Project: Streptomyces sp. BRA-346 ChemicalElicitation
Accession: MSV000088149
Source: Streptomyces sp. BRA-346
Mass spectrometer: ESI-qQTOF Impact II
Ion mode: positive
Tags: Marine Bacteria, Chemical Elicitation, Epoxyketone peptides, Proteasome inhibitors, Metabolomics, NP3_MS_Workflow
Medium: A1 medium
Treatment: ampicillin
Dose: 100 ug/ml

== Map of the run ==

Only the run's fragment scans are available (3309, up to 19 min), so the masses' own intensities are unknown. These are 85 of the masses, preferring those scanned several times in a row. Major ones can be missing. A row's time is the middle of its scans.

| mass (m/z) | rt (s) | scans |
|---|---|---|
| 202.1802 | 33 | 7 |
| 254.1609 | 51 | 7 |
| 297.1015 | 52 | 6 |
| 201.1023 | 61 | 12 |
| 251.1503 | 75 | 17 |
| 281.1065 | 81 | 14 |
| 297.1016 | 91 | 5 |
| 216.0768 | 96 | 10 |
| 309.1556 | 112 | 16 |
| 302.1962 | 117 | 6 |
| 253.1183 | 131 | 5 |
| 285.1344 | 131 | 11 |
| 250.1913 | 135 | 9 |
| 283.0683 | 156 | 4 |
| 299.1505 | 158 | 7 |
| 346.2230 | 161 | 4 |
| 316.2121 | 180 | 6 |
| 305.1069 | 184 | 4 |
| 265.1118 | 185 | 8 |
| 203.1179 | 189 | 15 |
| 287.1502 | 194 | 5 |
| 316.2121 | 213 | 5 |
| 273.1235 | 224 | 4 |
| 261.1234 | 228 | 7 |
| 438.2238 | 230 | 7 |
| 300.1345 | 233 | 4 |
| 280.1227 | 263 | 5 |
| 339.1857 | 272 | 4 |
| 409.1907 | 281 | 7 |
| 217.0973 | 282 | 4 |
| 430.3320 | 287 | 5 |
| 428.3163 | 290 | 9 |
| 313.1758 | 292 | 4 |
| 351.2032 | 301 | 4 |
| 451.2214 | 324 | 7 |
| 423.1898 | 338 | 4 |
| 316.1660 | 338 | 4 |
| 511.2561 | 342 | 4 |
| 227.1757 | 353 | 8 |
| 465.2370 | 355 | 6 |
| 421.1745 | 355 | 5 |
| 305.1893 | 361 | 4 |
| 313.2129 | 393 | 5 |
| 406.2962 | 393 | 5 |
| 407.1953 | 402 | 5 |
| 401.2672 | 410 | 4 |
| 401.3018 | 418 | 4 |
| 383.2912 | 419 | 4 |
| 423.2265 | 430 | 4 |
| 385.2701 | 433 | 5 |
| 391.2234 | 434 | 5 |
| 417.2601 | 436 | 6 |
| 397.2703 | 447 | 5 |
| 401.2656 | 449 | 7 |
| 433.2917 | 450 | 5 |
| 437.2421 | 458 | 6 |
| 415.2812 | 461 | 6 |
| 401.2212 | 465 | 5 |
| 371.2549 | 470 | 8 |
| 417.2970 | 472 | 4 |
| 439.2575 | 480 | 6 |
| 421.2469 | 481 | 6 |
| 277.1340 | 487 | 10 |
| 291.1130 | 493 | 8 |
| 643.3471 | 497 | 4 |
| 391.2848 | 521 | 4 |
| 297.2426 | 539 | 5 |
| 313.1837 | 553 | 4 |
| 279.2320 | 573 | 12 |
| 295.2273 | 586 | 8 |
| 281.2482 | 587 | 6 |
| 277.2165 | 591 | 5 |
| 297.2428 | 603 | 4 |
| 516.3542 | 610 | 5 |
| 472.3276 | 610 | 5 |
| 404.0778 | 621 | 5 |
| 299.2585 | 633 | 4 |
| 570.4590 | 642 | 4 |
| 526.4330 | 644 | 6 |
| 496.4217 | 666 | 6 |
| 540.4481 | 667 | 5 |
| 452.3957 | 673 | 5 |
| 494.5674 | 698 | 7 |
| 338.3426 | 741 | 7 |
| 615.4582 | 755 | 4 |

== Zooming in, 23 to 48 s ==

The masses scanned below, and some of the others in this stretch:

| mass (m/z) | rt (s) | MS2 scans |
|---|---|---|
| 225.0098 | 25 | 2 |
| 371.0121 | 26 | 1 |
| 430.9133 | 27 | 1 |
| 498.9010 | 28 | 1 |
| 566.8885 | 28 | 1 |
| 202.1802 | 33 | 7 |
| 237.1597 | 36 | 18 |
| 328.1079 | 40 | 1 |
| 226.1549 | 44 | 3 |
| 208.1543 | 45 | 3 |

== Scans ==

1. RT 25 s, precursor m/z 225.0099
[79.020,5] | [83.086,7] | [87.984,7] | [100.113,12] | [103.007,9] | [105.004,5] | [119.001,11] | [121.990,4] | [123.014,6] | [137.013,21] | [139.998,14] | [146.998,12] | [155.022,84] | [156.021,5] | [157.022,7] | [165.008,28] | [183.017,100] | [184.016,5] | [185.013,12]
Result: Ion formula probably C7H10KN2O2S+. This spectrum alone may not be enough to confirm it.

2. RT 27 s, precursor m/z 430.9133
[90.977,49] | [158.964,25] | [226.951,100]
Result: Likely salt cluster ion. Estimated probability 0.80.

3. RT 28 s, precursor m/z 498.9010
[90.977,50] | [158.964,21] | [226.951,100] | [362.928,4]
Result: Likely salt cluster ion. Estimated probability 0.80.

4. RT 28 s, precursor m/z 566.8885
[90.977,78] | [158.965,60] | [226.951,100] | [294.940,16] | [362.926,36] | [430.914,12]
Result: Likely salt cluster ion. Estimated probability 0.80.

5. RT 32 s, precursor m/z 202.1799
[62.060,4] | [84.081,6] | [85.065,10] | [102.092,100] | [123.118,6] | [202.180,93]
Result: C11H23NO2, seen as [M+H]+. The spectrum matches 4-Hydroxy-1-(2-hydroxyethyl)-2,2,6,6-tetramethylpiperidine, CC1(C)CC(O)CC(C)(C)N1CCO (MSI level 2).
Assigned peaks:
  m/z 84.081 C5H10N+ tetrahydropyridinium (piperidine type)
  m/z 85.065 C5H9O+
  m/z 102.092 C5H12NO+
  m/z 123.118 C9H15+
  m/z 202.180 C11H24NO2+ (precursor)

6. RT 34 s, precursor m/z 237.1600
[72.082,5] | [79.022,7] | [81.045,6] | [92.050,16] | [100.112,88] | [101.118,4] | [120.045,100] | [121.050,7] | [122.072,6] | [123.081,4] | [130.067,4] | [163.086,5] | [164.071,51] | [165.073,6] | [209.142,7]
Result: Level 2: Procaine | C13H20N2O2 | [M+H]+ | CCN(CC)CCOC(=O)c1ccc(N)cc1.
Assigned peaks:
  m/z 72.082 C4H10N+
  m/z 92.050 C6H6N+
  m/z 100.112 C6H14N+
  m/z 120.045 C7H6NO+
  m/z 164.071 C9H10NO2+ (loss of C4H11N)

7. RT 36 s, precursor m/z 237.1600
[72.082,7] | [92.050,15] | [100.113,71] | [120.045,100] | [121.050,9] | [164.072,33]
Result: Level 2: Procaine | C13H20N2O2 | [M+H]+ | c1(N)ccc(C(=O)OCCN(CC)CC)cc1 A positional isomer or stereoisomer could give the same spectrum.
Assigned peaks:
  m/z 72.082 C4H10N+
  m/z 92.050 C6H6N+
  m/z 100.113 C6H14N+
  m/z 120.045 C7H6NO+
  m/z 164.072 C9H10NO2+ (loss of C4H11N)

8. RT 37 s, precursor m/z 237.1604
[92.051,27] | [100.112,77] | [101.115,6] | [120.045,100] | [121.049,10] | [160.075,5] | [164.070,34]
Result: Neutral formula C13H20N2O2 ([M+H]+); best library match Procaine, SMILES C(CN(CC)CC)OC(=O)c1ccc(N)cc1.
Assigned peaks:
  m/z 92.051 C6H6N+
  m/z 100.112 C6H14N+
  m/z 120.045 C7H6NO+

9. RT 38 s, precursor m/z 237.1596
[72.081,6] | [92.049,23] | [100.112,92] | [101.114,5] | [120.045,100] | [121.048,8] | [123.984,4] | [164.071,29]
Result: Neutral formula C13H20N2O2 ([M+H]+); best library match Procaine, SMILES CCN(CC)CCOC(=O)c1ccc(N)cc1.
Assigned peaks:
  m/z 72.081 C4H10N+
  m/z 92.049 C6H6N+
  m/z 100.112 C6H14N+
  m/z 120.045 C7H6NO+
  m/z 164.071 C9H10NO2+ (loss of C4H11N)

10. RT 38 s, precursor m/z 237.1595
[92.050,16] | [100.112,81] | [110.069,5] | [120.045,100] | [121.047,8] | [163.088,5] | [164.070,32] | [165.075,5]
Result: [M+H]+ of Procaine (C13H20N2O2); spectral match. CCN(CC)CCOC(=O)c1ccc(N)cc1 A positional isomer or stereoisomer could give the same spectrum.
Assigned peaks:
  m/z 92.050 C6H6N+
  m/z 100.112 C6H14N+
  m/z 120.045 C7H6NO+
  m/z 164.070 C9H10NO2+ (loss of C4H11N)

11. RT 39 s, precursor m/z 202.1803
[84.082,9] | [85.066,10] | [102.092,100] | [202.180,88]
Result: [M+H]+ of 4-Hydroxy-1-(2-hydroxyethyl)-2,2,6,6-tetramethylpiperidine (C11H23NO2); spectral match. C(O)CN1C(C)(C)CC(O)CC1(C)C.
Assigned peaks:
  m/z 84.082 C5H10N+ tetrahydropyridinium (piperidine type)
  m/z 85.066 C5H9O+
  m/z 102.092 C5H12NO+
  m/z 202.180 C11H24NO2+ (precursor)

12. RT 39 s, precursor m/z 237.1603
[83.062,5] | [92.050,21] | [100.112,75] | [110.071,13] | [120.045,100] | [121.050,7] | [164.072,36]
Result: [M+H]+ of Procaine (C13H20N2O2); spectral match. CCN(CC)CCOC(=O)c1ccc(N)cc1 Stereochemistry is not determined.
Assigned peaks:
  m/z 92.050 C6H6N+
  m/z 100.112 C6H14N+
  m/z 120.045 C7H6NO+
  m/z 164.072 C9H10NO2+ (loss of C4H11N)

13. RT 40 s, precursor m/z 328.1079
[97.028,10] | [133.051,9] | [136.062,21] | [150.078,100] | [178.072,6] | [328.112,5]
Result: Likely formula C12H17N5O4S ([M+H]+, ion C12H18N5O4S+). Estimated probability 0.84.
Assigned peaks:
  m/z 97.028 C5H5O2+
  m/z 136.062 C5H6N5+
  m/z 150.078 C6H8N5+
  m/z 178.072 C7H8N5O+
  m/z 328.112 C12H18N5O4S+ (precursor)

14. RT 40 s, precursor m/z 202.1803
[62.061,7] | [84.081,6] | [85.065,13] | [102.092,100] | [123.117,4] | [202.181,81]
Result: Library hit: 4-Hydroxy-1-(2-hydroxyethyl)-2,2,6,6-tetramethylpiperidine; C11H23NO2; [M+H]+; CC1(C)CC(O)CC(C)(C)N1CCO.
Assigned peaks:
  m/z 84.081 C5H10N+ tetrahydropyridinium (piperidine type)
  m/z 85.065 C5H9O+
  m/z 102.092 C5H12NO+
  m/z 123.117 C9H15+
  m/z 202.181 C11H24NO2+ (precursor)

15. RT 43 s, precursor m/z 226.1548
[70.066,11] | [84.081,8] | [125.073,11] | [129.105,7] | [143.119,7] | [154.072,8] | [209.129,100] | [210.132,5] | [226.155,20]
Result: Likely formula C11H19N3O2 ([M+H]+, ion C11H20N3O2+). Estimated probability 0.80. Likely class: Carboxylic acids and derivatives.
Assigned peaks:
  m/z 70.066 C4H8N+
  m/z 84.081 C5H10N+
  m/z 143.119 C7H15N2O+ (loss of C4H5NO)
  m/z 209.129 C11H17N2O2+ (loss of NH3)
  m/z 226.155 C11H20N3O2+ (precursor)

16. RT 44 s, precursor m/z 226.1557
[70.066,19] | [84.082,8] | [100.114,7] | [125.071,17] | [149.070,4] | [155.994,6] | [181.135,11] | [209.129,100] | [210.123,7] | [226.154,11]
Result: Likely formula C11H19N3O2 ([M+H]+, ion C11H20N3O2+). Estimated probability 0.80. Likely class: Carboxylic acids and derivatives.
Assigned peaks:
  m/z 70.066 C4H8N+
  m/z 84.082 C5H10N+
  m/z 125.071 C6H9N2O+
  m/z 209.129 C11H17N2O2+ (loss of NH3)
  m/z 226.154 C11H20N3O2+ (precursor)

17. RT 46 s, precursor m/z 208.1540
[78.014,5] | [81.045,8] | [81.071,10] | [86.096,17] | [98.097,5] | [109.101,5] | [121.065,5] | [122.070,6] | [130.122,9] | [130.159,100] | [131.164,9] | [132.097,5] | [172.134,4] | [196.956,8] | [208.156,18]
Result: By mass alone: 130.159 C8H20N+, 86.096 C5H12N+, 81.045 C4H5N2+. Possible markers: 86.096 (leucine or isoleucine immonium). Ranked ion formulas (unconfirmed): C9H22NO4+ 0.47.

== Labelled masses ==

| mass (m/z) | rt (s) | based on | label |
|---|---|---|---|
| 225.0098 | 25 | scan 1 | tentatively C7H10KN2O2S+ |
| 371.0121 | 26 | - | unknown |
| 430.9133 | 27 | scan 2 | probably a salt cluster ion |
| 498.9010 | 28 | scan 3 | probably a salt cluster ion |
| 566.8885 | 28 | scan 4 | probably a salt cluster ion |
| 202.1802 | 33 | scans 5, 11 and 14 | putatively 4-Hydroxy-1-(2-hydroxyethyl)-2,2,6,6-tetramethylpiperidine, C11H23NO2 [M+H]+, usually a lab contaminant |
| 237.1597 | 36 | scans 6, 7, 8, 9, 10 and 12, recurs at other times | putatively Procaine, C13H20N2O2 [M+H]+ (perhaps background, or a peak's tail) |
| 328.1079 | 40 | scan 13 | probably C12H17N5O4S [M+H]+ |
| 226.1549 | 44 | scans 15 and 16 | probably C11H19N3O2 [M+H]+ |
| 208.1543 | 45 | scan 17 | unknown |